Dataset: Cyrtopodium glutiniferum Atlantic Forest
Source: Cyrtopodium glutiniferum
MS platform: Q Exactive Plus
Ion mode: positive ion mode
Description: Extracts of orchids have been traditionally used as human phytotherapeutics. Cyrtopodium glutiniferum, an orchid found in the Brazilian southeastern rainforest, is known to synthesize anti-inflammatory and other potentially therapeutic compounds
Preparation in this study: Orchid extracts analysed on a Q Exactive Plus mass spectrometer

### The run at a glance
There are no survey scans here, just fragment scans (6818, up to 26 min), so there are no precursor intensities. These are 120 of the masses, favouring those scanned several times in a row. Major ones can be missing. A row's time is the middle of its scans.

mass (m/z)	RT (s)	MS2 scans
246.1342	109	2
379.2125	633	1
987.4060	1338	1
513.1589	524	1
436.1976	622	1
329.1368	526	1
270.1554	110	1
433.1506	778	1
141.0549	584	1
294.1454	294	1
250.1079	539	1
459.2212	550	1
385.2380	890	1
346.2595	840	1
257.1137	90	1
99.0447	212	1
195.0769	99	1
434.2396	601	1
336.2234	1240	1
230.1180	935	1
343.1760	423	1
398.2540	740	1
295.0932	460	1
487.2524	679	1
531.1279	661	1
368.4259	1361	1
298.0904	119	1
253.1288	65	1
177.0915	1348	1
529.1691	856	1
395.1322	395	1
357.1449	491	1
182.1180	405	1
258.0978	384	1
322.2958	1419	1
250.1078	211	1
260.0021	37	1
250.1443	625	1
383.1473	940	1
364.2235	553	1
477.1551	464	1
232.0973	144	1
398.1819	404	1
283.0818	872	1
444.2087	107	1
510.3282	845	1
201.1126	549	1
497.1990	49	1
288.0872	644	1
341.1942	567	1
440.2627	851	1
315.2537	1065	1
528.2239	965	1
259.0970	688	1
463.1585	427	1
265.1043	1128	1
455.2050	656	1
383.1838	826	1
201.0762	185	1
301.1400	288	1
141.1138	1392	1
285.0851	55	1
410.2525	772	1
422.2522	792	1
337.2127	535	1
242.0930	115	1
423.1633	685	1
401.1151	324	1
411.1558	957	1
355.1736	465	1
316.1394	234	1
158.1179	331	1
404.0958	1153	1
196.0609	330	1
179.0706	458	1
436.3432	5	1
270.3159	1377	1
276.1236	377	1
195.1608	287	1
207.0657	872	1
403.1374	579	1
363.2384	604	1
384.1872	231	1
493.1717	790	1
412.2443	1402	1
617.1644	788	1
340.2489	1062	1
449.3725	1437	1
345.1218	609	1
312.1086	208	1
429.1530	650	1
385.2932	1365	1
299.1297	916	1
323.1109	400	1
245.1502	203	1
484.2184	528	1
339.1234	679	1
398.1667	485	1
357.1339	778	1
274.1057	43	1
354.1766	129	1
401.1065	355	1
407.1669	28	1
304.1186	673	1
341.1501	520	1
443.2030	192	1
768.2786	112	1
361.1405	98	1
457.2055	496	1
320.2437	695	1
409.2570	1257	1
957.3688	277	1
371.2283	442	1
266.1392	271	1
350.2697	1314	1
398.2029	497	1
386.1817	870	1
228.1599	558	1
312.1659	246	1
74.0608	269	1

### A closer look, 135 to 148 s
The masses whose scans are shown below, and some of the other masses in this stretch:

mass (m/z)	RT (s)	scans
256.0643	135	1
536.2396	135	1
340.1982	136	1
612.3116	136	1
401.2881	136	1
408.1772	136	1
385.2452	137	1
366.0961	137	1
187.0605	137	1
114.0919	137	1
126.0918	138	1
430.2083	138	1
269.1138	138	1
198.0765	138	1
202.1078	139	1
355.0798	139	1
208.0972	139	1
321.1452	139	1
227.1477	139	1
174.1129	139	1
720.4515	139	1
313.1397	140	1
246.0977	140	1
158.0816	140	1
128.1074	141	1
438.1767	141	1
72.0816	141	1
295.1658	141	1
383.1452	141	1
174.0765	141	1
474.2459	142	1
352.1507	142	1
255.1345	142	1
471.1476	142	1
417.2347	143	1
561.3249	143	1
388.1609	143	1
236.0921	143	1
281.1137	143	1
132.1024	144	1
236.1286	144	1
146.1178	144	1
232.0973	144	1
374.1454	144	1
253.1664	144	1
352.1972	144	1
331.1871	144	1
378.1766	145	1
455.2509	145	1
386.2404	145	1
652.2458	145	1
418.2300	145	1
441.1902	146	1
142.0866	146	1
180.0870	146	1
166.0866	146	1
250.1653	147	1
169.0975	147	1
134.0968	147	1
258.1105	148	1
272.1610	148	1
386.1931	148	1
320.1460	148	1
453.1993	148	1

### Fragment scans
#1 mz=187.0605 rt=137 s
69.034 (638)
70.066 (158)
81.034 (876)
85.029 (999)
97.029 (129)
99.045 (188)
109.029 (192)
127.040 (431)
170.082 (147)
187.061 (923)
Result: Losses from the precursor: C2H4O2 to 127.040. Low-mass fragments fit 127.040 C6H7O3+, 109.029 C6H5O2+, 99.045 C5H7O2+, 97.029 C5H5O2+, 85.029 C4H5O2+, 81.034 C5H5O+.

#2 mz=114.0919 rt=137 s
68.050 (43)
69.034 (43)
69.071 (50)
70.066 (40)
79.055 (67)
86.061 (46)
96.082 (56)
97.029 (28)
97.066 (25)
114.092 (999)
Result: Ion formula C6H12NO+; adduct and structure open. Estimated probability 1.00.
Assigned peaks: 68.050 C4H6N+ loss of C2H6O; 69.034 C4H5O+ loss of C2H7N; 69.071 C5H9+ loss of CH3NO; 70.066 C4H8N+ loss of C2H4O; 79.055 C6H7+ loss of H2O + NH3; 86.061 C4H8NO+ loss of C2H4; 96.082 C6H10N+ loss of H2O; 97.066 C6H9O+ loss of NH3; 114.092 C6H12NO+ precursor

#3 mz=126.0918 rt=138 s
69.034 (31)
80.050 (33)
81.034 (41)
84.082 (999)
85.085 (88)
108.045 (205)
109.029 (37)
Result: Ion formula C7H12NO+; adduct and structure open. Estimated probability 1.00.
Assigned peaks: 81.034 C5H5O+ loss of C2H7N; 84.082 C5H10N+ loss of C2H2O

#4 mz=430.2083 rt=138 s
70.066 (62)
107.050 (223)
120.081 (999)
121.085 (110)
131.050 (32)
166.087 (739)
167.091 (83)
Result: Ion formula probably C20H32NO9+. Another ion of the same compound would help confirm this. Estimated probability 0.61.
Assigned peaks: 70.066 C4H8N+; 107.050 C7H7O+; 120.081 C8H10N+; 166.087 C9H12NO2+

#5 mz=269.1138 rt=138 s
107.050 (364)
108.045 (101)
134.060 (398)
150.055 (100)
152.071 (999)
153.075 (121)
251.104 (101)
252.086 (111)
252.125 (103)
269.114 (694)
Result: Likely formula C12H16N2O5 ([M+H]+, ion C12H17N2O5+). Estimated probability 0.93.
Assigned peaks: 107.050 C7H7O+ loss of C5H10N2O4; 108.045 C6H6NO+ loss of C6H11NO4; 134.060 C8H8NO+ loss of C4H9NO4; 150.055 C8H8NO2+ loss of C4H9NO3; 152.071 C8H10NO2+ loss of C4H7NO3; 251.104 C12H15N2O4+ loss of H2O; 269.114 C12H17N2O5+ precursor
Candidates for C12H16N2O5 [M+H]+, with the chance of each: 0.12 Cc1ncc(CO)c(CNC(=O)CCC(=O)O)c1O (in silico); 0.88 other

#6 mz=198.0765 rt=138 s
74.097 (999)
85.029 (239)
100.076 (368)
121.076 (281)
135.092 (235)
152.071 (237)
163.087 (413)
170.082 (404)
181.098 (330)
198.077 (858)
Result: Ion formula C9H12NO4+; adduct and structure open. Estimated probability 0.99.
Assigned peaks: 85.029 C4H5O2+ loss of C5H7NO2; 100.076 C5H10NO+ loss of C4H2O3; 152.071 C8H10NO2+ loss of CH2O2; 170.082 C8H12NO3+ loss of CO; 198.077 C9H12NO4+ precursor

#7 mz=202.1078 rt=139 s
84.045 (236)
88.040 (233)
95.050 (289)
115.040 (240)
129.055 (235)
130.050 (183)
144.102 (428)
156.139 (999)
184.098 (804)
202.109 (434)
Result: Likely formula C9H15NO4 ([M+H]+, ion C9H16NO4+). Estimated probability 0.83.
Assigned peaks: 84.045 C4H6NO+ loss of C5H10O3; 88.040 C3H6NO2+ loss of C6H10O2; 95.050 C6H7O+ loss of C3H9NO3; 115.040 C5H7O3+ loss of C4H9NO; 129.055 C6H9O3+ loss of C3H7NO; 130.050 C5H8NO3+ loss of C4H8O; 144.102 C7H14NO2+ loss of C2H2O2; 184.098 C9H14NO3+ loss of H2O; 202.109 C9H16NO4+ precursor

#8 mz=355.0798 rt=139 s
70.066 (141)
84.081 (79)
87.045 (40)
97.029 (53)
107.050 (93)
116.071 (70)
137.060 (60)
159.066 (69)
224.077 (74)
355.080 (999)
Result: Low-mass fragments fit 137.060 C8H9O2+, 116.071 C5H10NO2+, 107.050 C7H7O+, 97.029 C5H5O2+, 87.045 C4H7O2+, 84.081 C5H10N+. Often a marker: 84.081 (lysine or pipecolate immonium); isomers are possible.

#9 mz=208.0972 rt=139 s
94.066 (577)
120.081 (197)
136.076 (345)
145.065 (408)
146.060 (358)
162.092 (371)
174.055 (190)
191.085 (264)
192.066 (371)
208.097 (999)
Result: Likely formula C11H13NO3 ([M+H]+, ion C11H14NO3+). Estimated probability 0.74.
Assigned peaks: 94.066 C6H8N+ loss of C5H6O3; 120.081 C8H10N+ loss of C3H4O3; 136.076 C8H10NO+ loss of C3H4O2; 145.065 C10H9O+ loss of CH5NO2; 146.060 C9H8NO+ loss of C2H6O2; 162.092 C10H12NO+ loss of CH2O2; 174.055 C10H8NO2+; 192.066 C10H10NO3+ loss of CH4; 208.097 C11H14NO3+ precursor

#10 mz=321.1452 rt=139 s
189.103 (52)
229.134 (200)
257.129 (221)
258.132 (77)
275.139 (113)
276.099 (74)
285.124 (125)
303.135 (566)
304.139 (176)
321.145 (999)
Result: Likely formula C16H20N2O5 ([M+H]+, ion C16H21N2O5+).

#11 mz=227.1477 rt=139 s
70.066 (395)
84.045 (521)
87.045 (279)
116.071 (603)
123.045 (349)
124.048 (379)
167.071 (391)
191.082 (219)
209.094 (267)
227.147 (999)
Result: Low-mass fragments fit 116.071 C5H10NO2+, 70.066 C4H8N+. Often a marker: 70.066 (proline immonium); isomers are possible.

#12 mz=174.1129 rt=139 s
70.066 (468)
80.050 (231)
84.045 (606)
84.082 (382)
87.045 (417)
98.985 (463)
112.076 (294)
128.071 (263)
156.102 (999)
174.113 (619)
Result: Likely formula C8H15NO3 ([M+H]+, ion C8H16NO3+). Estimated probability 0.85.
Assigned peaks: 70.066 C4H8N+ loss of C4H8O3; 80.050 C5H6N+; 84.045 C4H6NO+ loss of C4H10O2; 84.082 C5H10N+ loss of C3H6O3; 87.045 C4H7O2+ loss of C4H9NO; 112.076 C6H10NO+ loss of C2H6O2; 128.071 C6H10NO2+ loss of C2H6O; 156.102 C8H14NO2+ loss of H2O; 174.113 C8H16NO3+ precursor
Candidates for C8H15NO3 [M+H]+, with the chance of each: 0.16 swainsonine, OC1CN2CCCC(O)C2C1O; 0.84 other

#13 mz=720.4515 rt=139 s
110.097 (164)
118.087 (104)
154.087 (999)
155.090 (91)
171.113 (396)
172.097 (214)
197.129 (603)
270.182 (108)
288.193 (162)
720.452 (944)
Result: Low-mass fragments fit 172.097 C8H14NO3+, 154.087 C8H12NO2+, 118.087 C5H12NO2+, 110.097 C7H12N+.

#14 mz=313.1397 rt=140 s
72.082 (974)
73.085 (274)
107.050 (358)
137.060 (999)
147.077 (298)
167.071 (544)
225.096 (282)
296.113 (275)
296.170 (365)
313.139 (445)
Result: Likely formula C14H20N2O6 ([M+H]+, ion C14H21N2O6+). Estimated probability 0.79.
Assigned peaks: 72.082 C4H10N+; 107.050 C7H7O+; 137.060 C8H9O2+ loss of C6H12N2O4; 147.077 C5H11N2O3+ loss of C9H10O3; 167.071 C9H11O3+ loss of C5H10N2O3; 296.113 C14H18NO6+ loss of NH3; 313.139 C14H21N2O6+ precursor
Candidates for C14H20N2O6 [M+H]+, with the chance of each: 0.10 COc1cc(CNC(CCC(N)=O)C(=O)O)cc(OC)c1O; 0.90 other

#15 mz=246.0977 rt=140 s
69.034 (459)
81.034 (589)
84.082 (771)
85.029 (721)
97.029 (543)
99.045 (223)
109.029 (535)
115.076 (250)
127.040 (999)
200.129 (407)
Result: Likely formula C10H15NO6 ([M+H]+, ion C10H16NO6+). Estimated probability 0.72.
Assigned peaks: 69.034 C4H5O+ loss of C6H11NO5; 81.034 C5H5O+ loss of C5H11NO5; 84.082 C5H10N+ loss of C5H6O6; 85.029 C4H5O2+ loss of C6H11NO4; 97.029 C5H5O2+ loss of C5H11NO4; 99.045 C5H7O2+ loss of C5H9NO4; 109.029 C6H5O2+ loss of C4H11NO4; 115.076 C6H11O2+ loss of C4H5NO4; 127.040 C6H7O3+ loss of C4H9NO3
Candidates for C10H15NO6 [M+H]+, with the chance of each: 0.19 Alliarinoside, N#CC=CCOC1OC(CO)C(O)C(O)C1O; 0.03 C=C(C#N)COC1OC(CO)C(O)C(O)C1O; 0.78 other

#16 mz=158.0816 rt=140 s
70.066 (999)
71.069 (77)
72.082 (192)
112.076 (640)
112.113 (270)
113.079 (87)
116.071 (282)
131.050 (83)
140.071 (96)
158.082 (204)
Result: Ion formula C7H12NO3+; adduct and structure open. Estimated probability 1.00.
Assigned peaks: 70.066 C4H8N+ loss of C3H4O3; 72.082 C4H10N+ loss of C3H2O3; 112.076 C6H10NO+ loss of CH2O2; 116.071 C5H10NO2+ loss of C2H2O; 140.071 C7H10NO2+ loss of H2O; 158.082 C7H12NO3+ precursor

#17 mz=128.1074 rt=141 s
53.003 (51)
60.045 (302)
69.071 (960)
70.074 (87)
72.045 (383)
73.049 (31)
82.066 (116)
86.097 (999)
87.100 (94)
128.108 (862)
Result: Ion formula C7H14NO+; adduct and structure open. Estimated probability 1.00.
Assigned peaks: 53.003 C3HO+; 60.045 C2H6NO+ loss of C5H8; 69.071 C5H9+ loss of C2H5NO; 72.045 C3H6NO+ loss of C4H8; 82.066 C5H8N+ loss of C2H6O; 86.097 C5H12N+ loss of C2H2O; 128.108 C7H14NO+ precursor

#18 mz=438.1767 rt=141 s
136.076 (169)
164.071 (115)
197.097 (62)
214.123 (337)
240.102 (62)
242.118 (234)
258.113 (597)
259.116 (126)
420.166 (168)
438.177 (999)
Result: Likely formula C21H27NO9 ([M+H]+, ion C21H28NO9+). Estimated probability 0.88.
Assigned peaks: 136.076 C8H10NO+; 164.071 C9H10NO2+; 197.097 C14H13O+; 214.123 C14H16NO+; 242.118 C15H16NO2+ loss of C6H12O7; 258.113 C15H16NO3+ loss of C6H12O6; 438.177 C21H28NO9+ precursor

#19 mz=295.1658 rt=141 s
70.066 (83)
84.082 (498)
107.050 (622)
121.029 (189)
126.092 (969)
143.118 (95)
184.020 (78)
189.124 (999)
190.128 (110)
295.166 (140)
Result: Tentatively CC(=O)NC(CCCCNCc1ccccc1O)C(=O)O or a related isomer (C15H22N2O4, [M+H]+). Estimated probability 0.54.
Assigned peaks: 70.066 C4H8N+; 84.082 C5H10N+; 107.050 C7H7O+ loss of C8H16N2O3; 121.029 C7H5O2+ loss of C8H18N2O2; 126.092 C7H12NO+ loss of C8H11NO3; 143.118 C7H15N2O+ loss of C8H8O3; 189.124 C8H17N2O3+ loss of C7H6O; 295.166 C15H23N2O4+ precursor

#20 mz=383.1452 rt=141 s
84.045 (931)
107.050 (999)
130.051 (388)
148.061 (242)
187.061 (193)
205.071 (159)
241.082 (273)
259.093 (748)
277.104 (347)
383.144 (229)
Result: Likely formula C17H22N2O8 ([M+H]+, ion C17H23N2O8+). Estimated probability 0.94.
Assigned peaks: 84.045 C4H6NO+; 107.050 C7H7O+; 130.051 C5H8NO3+; 148.061 C5H10NO4+; 187.061 C8H11O5+ loss of C9H12N2O3; 205.071 C8H13O6+ loss of C9H10N2O2; 241.082 C10H13N2O5+ loss of C7H10O3; 259.093 C10H15N2O6+ loss of C7H8O2; 277.104 C10H17N2O7+ loss of C7H6O; 383.144 C17H23N2O8+ precursor

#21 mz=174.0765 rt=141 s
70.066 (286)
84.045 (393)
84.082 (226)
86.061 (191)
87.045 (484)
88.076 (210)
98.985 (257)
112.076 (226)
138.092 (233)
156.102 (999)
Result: Ion formula C7H12NO4+; adduct and structure open. Estimated probability 0.99.
Assigned peaks: 70.066 C4H8N+ loss of C3H4O4; 84.045 C4H6NO+ loss of C3H6O3; 84.082 C5H10N+ loss of C2H2O4; 86.061 C4H8NO+ loss of C3H4O3; 87.045 C4H7O2+ loss of C3H5NO2; 88.076 C4H10NO+ loss of C3H2O3; 112.076 C6H10NO+ loss of CH2O3

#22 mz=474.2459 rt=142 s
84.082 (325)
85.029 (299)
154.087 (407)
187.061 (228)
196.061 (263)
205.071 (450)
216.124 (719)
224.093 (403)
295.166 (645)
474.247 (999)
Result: Low-mass fragments fit 154.087 C8H12NO2+, 85.029 C4H5O2+, 84.082 C5H10N+. Often a marker: 84.082 (lysine or pipecolate immonium); isomers are possible.

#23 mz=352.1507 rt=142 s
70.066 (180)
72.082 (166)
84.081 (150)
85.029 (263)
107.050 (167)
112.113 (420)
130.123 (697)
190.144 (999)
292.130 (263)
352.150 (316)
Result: Ion C16H22N3O6+; neutral C16H21N3O6, RDBE 8; structure open.
Assigned peaks: 70.066 C4H8N+; 72.082 C4H10N+; 84.081 C5H10N+; 85.029 C4H5O2+; 107.050 C7H7O+; 112.113 C7H14N+; 130.123 C7H16NO+; 292.130 C14H18N3O4+ loss of C2H4O2; 352.150 C16H22N3O6+ precursor

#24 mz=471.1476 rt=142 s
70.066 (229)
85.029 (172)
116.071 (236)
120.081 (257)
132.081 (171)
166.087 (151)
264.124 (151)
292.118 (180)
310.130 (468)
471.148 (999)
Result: Low-mass fragments fit 132.081 C9H10N+, 120.081 C8H10N+, 116.071 C5H10NO2+, 85.029 C4H5O2+. Often a marker: 120.081 (phenylalanine immonium); isomers are possible.

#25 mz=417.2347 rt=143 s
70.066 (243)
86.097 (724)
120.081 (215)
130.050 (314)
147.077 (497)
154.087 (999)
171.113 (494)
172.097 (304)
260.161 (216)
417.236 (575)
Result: Low-mass fragments fit 171.113 C8H15N2O2+, 154.087 C8H12NO2+, 147.077 C5H11N2O3+, 130.050 C5H8NO3+, 120.081 C8H10N+, 86.097 C5H12N+, 70.066 C4H8N+. Often a marker: 120.081 (phenylalanine immonium), 86.097 (leucine or isoleucine immonium), 70.066 (proline immonium); isomers are possible.

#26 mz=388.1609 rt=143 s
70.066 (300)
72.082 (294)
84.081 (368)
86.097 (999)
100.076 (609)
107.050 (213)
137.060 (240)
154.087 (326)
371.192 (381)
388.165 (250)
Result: Ion formula probably C17H26NO9+. The call may need more than this one scan. Estimated probability 0.72.
Assigned peaks: 107.050 C7H7O+; 137.060 C8H9O2+; 154.087 C8H12NO2+; 388.165 C17H26NO9+ precursor

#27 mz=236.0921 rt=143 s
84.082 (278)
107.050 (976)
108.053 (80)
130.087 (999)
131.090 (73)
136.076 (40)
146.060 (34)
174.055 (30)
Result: Ion formula C12H14NO4+; adduct and structure open. Estimated probability 0.98.
Assigned peaks: 84.082 C5H10N+ loss of C7H4O4; 107.050 C7H7O+ loss of C5H7NO3; 136.076 C8H10NO+ loss of C4H4O3

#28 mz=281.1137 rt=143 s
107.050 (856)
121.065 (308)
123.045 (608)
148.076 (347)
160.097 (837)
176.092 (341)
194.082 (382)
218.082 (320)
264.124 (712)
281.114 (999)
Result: Tentatively NC(=O)CC(NC(Cc1ccccc1)C(=O)O)C(=O)O or a related isomer (C13H16N2O5, [M+H]+). Estimated probability 0.51.
Assigned peaks: 107.050 C7H7O+ loss of C6H10N2O4; 121.065 C8H9O+ loss of C5H8N2O4; 123.045 C7H7O2+ loss of C6H10N2O3; 148.076 C9H10NO+ loss of C4H7NO4; 160.097 C7H14NO3+ loss of C6H3NO2; 176.092 C7H14NO4+ loss of C6H3NO; 194.082 C10H12NO3+ loss of C3H5NO2; 218.082 C12H12NO3+ loss of CH5NO2; 281.114 C13H17N2O5+ precursor
Candidates for C13H16N2O5 [M+H]+, with the chance of each: 0.29 NC(=O)CC(NC(Cc1ccccc1)C(=O)O)C(=O)O; 0.71 other

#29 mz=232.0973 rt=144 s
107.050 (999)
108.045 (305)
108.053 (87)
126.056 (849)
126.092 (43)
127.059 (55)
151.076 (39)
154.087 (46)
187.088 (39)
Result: Likely formula C13H13NO3 ([M+H]+, ion C13H14NO3+). Estimated probability 0.82.
Assigned peaks: 107.050 C7H7O+ loss of C6H7NO2; 108.045 C6H6NO+ loss of C7H8O2; 126.056 C6H8NO2+ loss of C7H6O

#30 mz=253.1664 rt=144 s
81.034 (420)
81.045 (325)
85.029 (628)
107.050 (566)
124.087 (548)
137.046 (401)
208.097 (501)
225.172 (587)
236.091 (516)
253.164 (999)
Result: Losses from the precursor: CO to 225.172. Low-mass fragments fit 137.046 C5H5N4O+, 81.045 C4H5N2+. Candidate ion formulas, none certain: C12H21N4O2+, score 0.35.

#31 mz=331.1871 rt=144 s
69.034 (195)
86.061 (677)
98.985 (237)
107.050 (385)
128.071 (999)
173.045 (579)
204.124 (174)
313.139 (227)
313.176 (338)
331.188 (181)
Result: Ion formula probably C15H27N2O6+. Estimated probability 0.65.
Assigned peaks: 69.034 C4H5O+; 86.061 C4H8NO+; 107.050 C7H7O+; 128.071 C6H10NO2+; 173.045 C7H9O5+ loss of C8H18N2O; 204.124 C9H18NO4+ loss of C6H9NO2; 331.188 C15H27N2O6+ precursor

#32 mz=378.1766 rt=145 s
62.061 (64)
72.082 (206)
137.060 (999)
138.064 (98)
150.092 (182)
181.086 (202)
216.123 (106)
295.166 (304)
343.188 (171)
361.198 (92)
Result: Ion formula probably C16H28NO9+. Estimated probability 0.54.
Assigned peaks: 137.060 C8H9O2+; 150.092 C9H12NO+; 181.086 C10H13O3+ loss of C6H15NO6; 216.123 C10H18NO4+ loss of C6H10O5

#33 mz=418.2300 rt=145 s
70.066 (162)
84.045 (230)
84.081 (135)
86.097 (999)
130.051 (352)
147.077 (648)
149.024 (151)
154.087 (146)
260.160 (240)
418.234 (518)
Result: Likely formula C17H31N5O7 ([M+H]+, ion C17H32N5O7+). Estimated probability 0.89. Likely class: Polypeptides.
Assigned peaks: 70.066 C4H8N+; 84.045 C4H6NO+; 84.081 C5H10N+; 86.097 C5H12N+; 130.051 C5H8NO3+; 147.077 C5H11N2O3+; 149.024 C8H5O3+; 154.087 C8H12NO2+; 418.234 C17H32N5O7+ precursor

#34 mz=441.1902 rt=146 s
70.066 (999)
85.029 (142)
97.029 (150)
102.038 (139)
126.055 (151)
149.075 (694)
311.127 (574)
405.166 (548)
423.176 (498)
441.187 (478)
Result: Low-mass fragments fit 126.055 C6H8NO2+, 97.029 C5H5O2+, 85.029 C4H5O2+.

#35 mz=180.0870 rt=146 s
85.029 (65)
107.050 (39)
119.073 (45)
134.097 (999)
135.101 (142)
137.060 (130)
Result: Ion formula C6H14NO5+; adduct and structure open. This scan alone may not settle the call. Some main peaks are unassigned, so the spectrum may be mixed.

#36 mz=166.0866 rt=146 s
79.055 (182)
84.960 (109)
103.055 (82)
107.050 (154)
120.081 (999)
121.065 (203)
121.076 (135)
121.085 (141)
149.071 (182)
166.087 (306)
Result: Likely formula C9H11NO2 ([M+H]+, ion C9H12NO2+). Estimated probability 0.88.
Assigned peaks: 79.055 C6H7+ loss of C3H5NO2; 103.055 C8H7+ loss of CH5NO2; 107.050 C7H7O+ loss of C2H5NO; 120.081 C8H10N+ loss of CH2O2; 121.065 C8H9O+ loss of CH3NO; 166.087 C9H12NO2+ precursor

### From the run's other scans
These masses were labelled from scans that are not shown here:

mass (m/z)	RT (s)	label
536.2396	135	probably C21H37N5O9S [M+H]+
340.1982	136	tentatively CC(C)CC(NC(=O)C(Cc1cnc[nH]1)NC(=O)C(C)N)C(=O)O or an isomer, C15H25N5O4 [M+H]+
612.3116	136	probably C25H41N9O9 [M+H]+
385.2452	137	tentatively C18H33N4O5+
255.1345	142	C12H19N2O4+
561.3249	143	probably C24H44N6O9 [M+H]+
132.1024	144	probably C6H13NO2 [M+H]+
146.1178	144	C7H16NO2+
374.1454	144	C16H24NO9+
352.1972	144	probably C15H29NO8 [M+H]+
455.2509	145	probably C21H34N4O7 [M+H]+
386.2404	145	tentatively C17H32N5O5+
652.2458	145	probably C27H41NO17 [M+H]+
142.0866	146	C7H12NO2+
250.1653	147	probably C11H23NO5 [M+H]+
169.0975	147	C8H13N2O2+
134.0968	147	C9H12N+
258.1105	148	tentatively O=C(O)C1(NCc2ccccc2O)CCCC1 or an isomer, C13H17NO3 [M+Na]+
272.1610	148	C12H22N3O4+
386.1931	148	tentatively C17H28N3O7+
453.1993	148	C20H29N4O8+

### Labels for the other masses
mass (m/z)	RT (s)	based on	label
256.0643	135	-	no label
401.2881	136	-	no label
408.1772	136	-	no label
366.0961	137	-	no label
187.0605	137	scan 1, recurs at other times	no label (perhaps background, or a peak's tail)
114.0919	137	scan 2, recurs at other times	C6H12NO+ (perhaps background, or a peak's tail)
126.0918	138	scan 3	C7H12NO+
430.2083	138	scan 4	tentatively C20H32NO9+
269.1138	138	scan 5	probably C12H16N2O5 [M+H]+
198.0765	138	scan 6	C9H12NO4+
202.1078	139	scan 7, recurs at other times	probably C9H15NO4 [M+H]+ (perhaps background, or a peak's tail)
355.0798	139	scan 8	no label
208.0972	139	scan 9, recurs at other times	probably C11H13NO3 [M+H]+ (perhaps background, or a peak's tail)
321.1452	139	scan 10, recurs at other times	probably C16H20N2O5 [M+H]+ (perhaps background, or a peak's tail)
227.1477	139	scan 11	no label
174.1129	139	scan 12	probably C8H15NO3 [M+H]+
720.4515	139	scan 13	no label
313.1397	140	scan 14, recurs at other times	probably C14H20N2O6 [M+H]+ (perhaps background, or a peak's tail)
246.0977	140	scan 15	probably C10H15NO6 [M+H]+
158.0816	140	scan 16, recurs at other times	C7H12NO3+ (perhaps background, or a peak's tail)
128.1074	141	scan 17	C7H14NO+
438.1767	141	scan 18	probably C21H27NO9 [M+H]+
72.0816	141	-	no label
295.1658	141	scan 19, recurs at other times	tentatively CC(=O)NC(CCCCNCc1ccccc1O)C(=O)O or an isomer, C15H22N2O4 [M+H]+ (perhaps background, or a peak's tail)
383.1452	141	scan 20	probably C17H22N2O8 [M+H]+
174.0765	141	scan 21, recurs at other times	C7H12NO4+ (perhaps background, or a peak's tail)
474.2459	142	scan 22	no label
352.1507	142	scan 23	C16H22N3O6+
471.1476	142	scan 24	no label
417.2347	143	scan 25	no label
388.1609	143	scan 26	tentatively C17H26NO9+
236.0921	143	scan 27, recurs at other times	C12H14NO4+ (perhaps background, or a peak's tail)
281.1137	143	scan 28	tentatively NC(=O)CC(NC(Cc1ccccc1)C(=O)O)C(=O)O or an isomer, C13H16N2O5 [M+H]+
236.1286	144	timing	probably [M+H]+ of the molecule that gives 258.1105 (tentatively O=C(O)C1(NCc2ccccc2O)CCCC1 or an isomer)
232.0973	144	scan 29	probably C13H13NO3 [M+H]+
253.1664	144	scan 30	no label
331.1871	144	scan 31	tentatively C15H27N2O6+
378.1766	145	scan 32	tentatively C16H28NO9+
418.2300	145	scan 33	probably C17H31N5O7 [M+H]+
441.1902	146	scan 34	no label
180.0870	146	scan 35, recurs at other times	probably C6H14NO5+ (the spectrum may be mixed) (perhaps background, or a peak's tail)
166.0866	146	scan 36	probably C9H11NO2 [M+H]+
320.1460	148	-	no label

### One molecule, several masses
- At 148 s, 2 masses probably come from one molecule, tentatively O=C(O)C1(NCc2ccccc2O)CCCC1 or an isomer (C13H17NO3): 258.1105 [M+Na]+ and 236.1286 [M+H]+.